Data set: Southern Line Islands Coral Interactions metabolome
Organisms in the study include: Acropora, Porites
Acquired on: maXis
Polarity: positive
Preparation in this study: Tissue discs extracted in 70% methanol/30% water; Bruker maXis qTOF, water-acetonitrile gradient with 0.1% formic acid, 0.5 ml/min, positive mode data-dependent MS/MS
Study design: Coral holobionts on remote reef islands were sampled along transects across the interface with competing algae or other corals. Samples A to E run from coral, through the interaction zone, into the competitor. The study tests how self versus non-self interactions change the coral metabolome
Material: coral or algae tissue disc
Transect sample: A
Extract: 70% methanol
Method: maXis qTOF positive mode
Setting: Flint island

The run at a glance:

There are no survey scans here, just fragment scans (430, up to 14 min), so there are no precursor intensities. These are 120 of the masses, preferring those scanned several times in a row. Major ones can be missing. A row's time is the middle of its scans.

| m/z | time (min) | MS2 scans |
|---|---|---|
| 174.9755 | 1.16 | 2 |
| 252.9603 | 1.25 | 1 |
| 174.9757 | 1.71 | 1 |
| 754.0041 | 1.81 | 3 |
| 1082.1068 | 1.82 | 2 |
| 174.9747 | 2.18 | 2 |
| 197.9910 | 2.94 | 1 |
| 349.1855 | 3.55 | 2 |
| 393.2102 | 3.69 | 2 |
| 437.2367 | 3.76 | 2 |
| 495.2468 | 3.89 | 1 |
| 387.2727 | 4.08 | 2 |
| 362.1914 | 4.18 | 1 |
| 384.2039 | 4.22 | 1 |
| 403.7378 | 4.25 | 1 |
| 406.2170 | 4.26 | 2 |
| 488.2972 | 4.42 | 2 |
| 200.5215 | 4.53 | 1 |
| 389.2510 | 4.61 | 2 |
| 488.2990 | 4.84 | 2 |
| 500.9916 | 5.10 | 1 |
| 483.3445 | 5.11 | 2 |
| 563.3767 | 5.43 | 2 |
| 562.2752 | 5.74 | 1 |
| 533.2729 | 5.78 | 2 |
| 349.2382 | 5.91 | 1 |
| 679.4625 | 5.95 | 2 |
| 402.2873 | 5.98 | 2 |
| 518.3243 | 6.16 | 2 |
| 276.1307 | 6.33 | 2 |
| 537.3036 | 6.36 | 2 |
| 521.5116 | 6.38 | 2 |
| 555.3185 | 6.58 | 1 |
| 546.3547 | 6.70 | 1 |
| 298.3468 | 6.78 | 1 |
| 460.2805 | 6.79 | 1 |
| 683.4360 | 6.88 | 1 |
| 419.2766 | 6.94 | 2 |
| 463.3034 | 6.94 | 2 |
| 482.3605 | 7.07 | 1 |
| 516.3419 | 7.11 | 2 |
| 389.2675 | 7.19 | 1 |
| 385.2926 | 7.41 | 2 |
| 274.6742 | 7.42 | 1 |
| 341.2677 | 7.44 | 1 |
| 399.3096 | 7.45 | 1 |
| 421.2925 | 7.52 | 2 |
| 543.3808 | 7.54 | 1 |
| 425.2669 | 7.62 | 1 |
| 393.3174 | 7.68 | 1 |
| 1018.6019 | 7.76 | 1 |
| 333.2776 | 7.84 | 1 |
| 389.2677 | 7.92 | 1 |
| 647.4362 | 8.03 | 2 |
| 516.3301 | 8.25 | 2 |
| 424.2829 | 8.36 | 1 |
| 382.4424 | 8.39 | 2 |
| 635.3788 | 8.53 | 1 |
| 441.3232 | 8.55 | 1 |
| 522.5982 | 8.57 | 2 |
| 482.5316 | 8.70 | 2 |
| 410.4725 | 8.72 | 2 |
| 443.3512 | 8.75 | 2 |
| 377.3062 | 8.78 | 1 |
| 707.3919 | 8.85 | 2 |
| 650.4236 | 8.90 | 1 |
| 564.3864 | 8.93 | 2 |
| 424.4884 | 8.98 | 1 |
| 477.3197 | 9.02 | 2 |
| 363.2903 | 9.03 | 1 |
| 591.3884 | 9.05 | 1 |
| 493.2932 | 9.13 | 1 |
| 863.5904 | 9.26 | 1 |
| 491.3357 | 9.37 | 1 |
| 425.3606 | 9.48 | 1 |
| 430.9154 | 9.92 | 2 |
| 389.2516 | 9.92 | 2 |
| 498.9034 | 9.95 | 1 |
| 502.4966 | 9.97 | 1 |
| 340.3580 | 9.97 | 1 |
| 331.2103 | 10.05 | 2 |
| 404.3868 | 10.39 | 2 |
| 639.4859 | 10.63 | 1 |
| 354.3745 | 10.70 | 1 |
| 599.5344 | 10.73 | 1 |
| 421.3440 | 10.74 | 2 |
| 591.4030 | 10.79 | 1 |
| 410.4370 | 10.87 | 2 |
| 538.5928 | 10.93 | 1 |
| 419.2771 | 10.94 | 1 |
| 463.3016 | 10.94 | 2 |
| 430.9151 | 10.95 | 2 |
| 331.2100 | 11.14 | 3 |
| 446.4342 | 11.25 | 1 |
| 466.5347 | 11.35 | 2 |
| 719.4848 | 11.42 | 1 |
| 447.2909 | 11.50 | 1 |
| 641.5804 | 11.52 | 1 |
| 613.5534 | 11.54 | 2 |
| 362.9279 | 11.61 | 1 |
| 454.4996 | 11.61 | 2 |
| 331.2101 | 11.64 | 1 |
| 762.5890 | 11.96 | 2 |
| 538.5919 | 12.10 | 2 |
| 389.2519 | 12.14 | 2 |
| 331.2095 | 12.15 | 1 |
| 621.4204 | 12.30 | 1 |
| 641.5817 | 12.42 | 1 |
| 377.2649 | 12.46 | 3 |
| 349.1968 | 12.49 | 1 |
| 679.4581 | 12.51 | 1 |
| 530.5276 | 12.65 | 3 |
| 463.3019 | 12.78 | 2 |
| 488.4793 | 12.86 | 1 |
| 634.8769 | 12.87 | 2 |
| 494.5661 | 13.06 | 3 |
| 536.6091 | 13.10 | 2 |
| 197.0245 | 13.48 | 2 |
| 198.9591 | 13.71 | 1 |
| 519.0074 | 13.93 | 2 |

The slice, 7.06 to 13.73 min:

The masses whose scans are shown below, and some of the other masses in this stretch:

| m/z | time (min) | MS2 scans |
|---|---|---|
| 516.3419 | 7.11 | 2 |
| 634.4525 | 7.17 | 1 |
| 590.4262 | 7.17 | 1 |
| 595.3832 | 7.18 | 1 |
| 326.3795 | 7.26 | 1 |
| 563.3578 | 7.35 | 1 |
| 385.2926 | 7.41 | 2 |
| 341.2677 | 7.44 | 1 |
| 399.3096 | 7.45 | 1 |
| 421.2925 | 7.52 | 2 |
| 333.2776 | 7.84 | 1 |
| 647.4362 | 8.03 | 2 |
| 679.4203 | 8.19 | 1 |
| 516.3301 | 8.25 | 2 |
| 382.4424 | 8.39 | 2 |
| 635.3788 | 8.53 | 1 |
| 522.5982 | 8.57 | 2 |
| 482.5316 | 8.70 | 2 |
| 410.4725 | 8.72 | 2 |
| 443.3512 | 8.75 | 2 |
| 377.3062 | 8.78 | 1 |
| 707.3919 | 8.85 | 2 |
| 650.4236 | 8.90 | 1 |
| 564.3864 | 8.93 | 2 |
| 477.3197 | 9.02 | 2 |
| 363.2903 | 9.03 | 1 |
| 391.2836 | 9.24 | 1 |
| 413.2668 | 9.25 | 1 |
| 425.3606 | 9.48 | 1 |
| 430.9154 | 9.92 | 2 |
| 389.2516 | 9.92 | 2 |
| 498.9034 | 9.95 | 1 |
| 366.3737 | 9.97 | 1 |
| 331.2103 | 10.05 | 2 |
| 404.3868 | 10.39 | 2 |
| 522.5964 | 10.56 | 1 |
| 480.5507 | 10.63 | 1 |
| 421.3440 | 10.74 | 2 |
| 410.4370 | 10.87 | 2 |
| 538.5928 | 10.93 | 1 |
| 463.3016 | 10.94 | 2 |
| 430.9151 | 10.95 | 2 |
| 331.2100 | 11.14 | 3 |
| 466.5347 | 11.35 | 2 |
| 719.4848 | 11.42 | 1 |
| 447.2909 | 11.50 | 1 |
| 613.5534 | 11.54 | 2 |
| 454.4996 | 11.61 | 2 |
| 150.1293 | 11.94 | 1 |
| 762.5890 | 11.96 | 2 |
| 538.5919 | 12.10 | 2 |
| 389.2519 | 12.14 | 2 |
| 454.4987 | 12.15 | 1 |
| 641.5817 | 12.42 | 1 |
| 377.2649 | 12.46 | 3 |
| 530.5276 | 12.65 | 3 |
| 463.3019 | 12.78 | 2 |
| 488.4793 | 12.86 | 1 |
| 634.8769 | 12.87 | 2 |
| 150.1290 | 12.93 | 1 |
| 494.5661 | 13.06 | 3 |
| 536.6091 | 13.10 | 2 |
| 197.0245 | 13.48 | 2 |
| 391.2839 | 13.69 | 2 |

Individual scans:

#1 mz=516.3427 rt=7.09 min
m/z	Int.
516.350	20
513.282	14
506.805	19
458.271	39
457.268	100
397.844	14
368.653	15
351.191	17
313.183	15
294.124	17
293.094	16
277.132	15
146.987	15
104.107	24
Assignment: Ion formula probably C25H52NNaO6P+. Estimated probability 0.54.
Possible structures for C25H52NO6P [M+Na]+ (probability):
CCCCCCCCCCCCCCCCCC1OCC(OP(=O)([O-])OCC[N+](C)(C)C)O1 20%
CCCCCCCCCCCCCCCCC(COP(=O)([O-])OCC[N+](C)(C)C)OC(C)=O 9%
other 71%
Fragment ions:
104.107: C5H14NO+
457.268: C22H43NaO6P+ loss of C3H9N

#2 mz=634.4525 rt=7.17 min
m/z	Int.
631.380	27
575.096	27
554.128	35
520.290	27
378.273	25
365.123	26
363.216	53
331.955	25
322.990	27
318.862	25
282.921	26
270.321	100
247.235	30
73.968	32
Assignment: Ion formula probably C33H64NO10+. A better scan would help confirm this. Some main peaks are unassigned, so the spectrum may be mixed.

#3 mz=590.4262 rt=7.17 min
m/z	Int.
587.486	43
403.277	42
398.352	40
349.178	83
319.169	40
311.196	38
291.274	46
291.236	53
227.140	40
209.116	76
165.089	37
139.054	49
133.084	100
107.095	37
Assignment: Ion formula probably C31H60NO9+. A better scan would help confirm this. Some main peaks are unassigned, so the spectrum may be mixed.

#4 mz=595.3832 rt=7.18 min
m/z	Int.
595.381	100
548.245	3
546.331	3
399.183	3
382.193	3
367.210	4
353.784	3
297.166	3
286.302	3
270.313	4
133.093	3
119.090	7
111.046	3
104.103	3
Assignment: Ion formula probably C31H56NaO9+. Another ion of the same compound would help confirm this.

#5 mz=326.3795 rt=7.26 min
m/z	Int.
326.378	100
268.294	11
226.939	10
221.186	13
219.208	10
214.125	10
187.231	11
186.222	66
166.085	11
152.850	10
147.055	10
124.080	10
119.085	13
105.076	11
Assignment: [M]+ of C22H48N; a weak lead is Didecyl-dimethylammonium, CCCCCCCCCC[N+](C)(C)CCCCCCCCCC or something close to it.

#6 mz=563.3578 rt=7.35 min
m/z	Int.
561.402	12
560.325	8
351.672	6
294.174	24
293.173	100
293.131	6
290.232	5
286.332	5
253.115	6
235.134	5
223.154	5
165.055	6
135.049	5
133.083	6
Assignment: Ion formula probably C30H52NaO8+. A better scan would help confirm this. Estimated probability 0.87.
Fragment ions:
165.055: C9H9O3+
223.154: C10H23O5+
235.134: C14H19O3+

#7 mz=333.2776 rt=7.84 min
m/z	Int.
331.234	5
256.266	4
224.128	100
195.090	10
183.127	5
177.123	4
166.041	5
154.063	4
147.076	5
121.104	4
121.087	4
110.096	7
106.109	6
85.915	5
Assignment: Ion formula probably C20H38NaO2+. Another ion of the same compound would help confirm this. Some main peaks are unassigned, so the spectrum may be mixed.

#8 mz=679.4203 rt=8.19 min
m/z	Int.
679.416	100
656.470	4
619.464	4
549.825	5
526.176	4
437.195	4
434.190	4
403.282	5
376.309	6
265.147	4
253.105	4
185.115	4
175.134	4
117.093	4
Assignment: Tentatively CC(C)(C)c1cc(CCC(=O)OCC(CO)(CO)COC(=O)CCc2cc(C(C)(C)C)c(O)c(C(C)(C)C)c2)cc(C(C)(C)C)c1O (C39H60O8, [M+Na]+). Estimated probability 0.56. Likely class: Benzene and substituted derivatives. Another ion of the same compound would help confirm this.
Fragment ions:
175.134: C9H19O3+
185.115: C8H18NaO3+
437.195: C24H30NaO6+
679.416: precursor

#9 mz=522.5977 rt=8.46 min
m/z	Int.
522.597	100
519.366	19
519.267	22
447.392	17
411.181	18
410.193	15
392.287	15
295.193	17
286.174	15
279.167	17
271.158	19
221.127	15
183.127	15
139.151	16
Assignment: Ion formula probably C36H76N+. Some main peaks are unassigned, so the spectrum may be mixed.

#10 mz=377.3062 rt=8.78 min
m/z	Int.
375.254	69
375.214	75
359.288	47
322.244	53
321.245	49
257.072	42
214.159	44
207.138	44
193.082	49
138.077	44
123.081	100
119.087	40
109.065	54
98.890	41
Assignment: Ion formula probably C24H41O3+. Some main peaks are unassigned, so the spectrum may be mixed.

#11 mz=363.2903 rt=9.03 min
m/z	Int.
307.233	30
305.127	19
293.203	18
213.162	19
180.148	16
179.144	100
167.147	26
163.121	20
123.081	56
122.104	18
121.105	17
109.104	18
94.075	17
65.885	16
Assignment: Ion formula probably C23H39O3+. Some main peaks are unassigned, so the spectrum may be mixed.

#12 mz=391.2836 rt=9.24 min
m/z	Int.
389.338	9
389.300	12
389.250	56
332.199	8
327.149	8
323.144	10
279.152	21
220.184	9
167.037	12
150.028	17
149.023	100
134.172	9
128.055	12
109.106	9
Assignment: Ion formula probably C24H39O4+.

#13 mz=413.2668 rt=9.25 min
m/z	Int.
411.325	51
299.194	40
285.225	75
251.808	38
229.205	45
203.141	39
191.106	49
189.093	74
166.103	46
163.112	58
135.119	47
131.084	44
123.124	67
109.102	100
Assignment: Ion formula probably C24H38NaO4+. A better scan would help confirm this. Some main peaks are unassigned, so the spectrum may be mixed.

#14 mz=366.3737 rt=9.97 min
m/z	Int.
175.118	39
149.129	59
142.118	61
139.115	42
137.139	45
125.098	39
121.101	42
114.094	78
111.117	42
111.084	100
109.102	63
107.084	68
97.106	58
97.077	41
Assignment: Ion formula probably C24H48NO+. Some main peaks are unassigned, so the spectrum may be mixed.

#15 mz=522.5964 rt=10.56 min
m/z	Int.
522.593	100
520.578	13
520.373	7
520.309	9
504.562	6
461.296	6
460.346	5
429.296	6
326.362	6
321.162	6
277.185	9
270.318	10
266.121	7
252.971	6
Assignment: Ion formula probably C36H76N+.

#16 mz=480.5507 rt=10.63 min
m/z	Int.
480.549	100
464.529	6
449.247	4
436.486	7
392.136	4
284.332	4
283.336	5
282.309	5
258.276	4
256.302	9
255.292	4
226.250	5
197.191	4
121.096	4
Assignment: Ion formula probably C33H70N+.

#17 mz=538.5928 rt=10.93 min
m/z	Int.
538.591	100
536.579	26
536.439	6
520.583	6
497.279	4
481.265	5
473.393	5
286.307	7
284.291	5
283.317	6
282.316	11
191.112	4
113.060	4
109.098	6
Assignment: Ion formula probably C36H76NO+.

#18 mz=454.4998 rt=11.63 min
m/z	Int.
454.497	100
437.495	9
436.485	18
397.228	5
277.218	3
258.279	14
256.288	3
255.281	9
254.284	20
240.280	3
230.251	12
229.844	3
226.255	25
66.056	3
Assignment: Ion formula probably C30H64NO+. Estimated probability 0.54.
Fragment ions:
226.255: C15H32N+
254.284: C17H36N+
258.279: C16H36NO+ loss of C14H28
436.485: C30H62N+ loss of H2O

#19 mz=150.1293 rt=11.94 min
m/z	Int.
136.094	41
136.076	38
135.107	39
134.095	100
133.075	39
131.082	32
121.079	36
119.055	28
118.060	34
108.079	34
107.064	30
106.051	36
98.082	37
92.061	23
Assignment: Ion formula probably C10H16N+. A better scan would help confirm this. Some main peaks are unassigned, so the spectrum may be mixed.

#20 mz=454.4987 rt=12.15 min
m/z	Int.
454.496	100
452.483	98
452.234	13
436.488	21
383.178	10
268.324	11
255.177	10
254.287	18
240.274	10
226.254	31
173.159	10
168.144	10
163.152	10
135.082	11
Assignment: Ion formula probably C30H64NO+.

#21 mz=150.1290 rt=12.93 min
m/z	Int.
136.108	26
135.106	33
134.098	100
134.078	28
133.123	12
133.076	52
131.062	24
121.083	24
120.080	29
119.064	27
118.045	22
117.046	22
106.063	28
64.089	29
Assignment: Ion formula probably C10H16N+. A better scan would help confirm this. Some main peaks are unassigned, so the spectrum may be mixed.

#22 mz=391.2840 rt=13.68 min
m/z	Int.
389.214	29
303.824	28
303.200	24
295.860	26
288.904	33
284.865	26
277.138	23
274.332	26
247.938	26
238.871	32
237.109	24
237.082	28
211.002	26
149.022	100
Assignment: Ion formula probably C24H39O4+. Some main peaks are unassigned, so the spectrum may be mixed.

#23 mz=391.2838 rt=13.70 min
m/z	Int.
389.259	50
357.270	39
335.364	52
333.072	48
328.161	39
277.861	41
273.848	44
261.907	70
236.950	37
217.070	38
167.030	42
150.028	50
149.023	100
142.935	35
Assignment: Ion formula probably C24H39O4+. Some main peaks are unassigned, so the spectrum may be mixed.

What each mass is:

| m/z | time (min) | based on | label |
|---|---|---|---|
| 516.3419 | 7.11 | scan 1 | tentatively C25H52NNaO6P+ |
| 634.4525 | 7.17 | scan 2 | tentatively C33H64NO10+ (the spectrum may be mixed) |
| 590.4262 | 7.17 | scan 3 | tentatively C31H60NO9+ (the spectrum may be mixed) |
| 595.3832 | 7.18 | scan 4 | tentatively C31H56NaO9+ |
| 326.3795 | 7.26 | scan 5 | tentatively Didecyl-dimethylammonium or an isomer, C22H48N [M]+, usually a lab contaminant |
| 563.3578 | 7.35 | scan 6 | tentatively C30H52NaO8+ |
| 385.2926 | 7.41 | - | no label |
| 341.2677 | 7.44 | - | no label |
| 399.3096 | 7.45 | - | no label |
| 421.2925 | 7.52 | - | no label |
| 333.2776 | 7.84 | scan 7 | tentatively C20H38NaO2+ (the spectrum may be mixed) |
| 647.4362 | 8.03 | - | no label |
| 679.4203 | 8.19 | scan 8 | tentatively CC(C)(C)c1cc(CCC(=O)OCC(CO)(CO)COC(=O)CCc2cc(C(C)(C)C)c(O)c(C(C)(C)C)c2)cc(C(C)(C)C)c1O, C39H60O8 [M+Na]+, usually a lab contaminant |
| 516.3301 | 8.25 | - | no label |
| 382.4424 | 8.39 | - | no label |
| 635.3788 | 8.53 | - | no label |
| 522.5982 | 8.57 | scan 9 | tentatively C36H76N+ (the spectrum may be mixed) |
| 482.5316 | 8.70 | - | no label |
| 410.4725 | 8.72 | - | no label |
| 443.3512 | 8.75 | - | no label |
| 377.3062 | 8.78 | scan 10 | tentatively C24H41O3+ (the spectrum may be mixed) |
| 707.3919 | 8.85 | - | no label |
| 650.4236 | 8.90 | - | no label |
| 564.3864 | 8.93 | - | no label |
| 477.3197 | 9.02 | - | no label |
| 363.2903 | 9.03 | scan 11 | tentatively C23H39O3+ (the spectrum may be mixed) |
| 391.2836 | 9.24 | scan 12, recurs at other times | tentatively C24H39O4+ (perhaps background, or a peak's tail) |
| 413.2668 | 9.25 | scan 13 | tentatively C24H38NaO4+ (the spectrum may be mixed) |
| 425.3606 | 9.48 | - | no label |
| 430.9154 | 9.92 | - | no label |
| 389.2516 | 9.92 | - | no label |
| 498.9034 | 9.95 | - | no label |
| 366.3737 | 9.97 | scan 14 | tentatively C24H48NO+ (the spectrum may be mixed) |
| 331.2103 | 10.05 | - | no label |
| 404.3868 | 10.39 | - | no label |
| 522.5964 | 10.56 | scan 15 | tentatively C36H76N+ |
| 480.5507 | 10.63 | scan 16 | tentatively C33H70N+ |
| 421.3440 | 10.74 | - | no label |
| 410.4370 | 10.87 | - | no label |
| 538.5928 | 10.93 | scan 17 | tentatively C36H76NO+ |
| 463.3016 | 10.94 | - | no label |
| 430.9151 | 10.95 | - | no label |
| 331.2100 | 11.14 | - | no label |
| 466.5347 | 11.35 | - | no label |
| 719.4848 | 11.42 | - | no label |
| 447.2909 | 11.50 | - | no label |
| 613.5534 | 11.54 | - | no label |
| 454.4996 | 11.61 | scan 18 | tentatively C30H64NO+ |
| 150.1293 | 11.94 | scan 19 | tentatively C10H16N+ (the spectrum may be mixed) |
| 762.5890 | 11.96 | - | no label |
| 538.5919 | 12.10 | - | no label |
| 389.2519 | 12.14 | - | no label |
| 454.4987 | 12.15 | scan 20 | tentatively C30H64NO+ |
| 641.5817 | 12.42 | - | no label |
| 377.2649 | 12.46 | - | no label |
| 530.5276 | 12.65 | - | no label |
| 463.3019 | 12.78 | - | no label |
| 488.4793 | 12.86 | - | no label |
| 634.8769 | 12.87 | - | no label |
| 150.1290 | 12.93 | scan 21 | tentatively C10H16N+ (the spectrum may be mixed) |
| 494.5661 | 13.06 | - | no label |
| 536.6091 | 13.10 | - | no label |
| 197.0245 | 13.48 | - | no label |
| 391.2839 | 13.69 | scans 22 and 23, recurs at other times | tentatively C24H39O4+ (the spectrum may be mixed) (perhaps background, or a peak's tail) |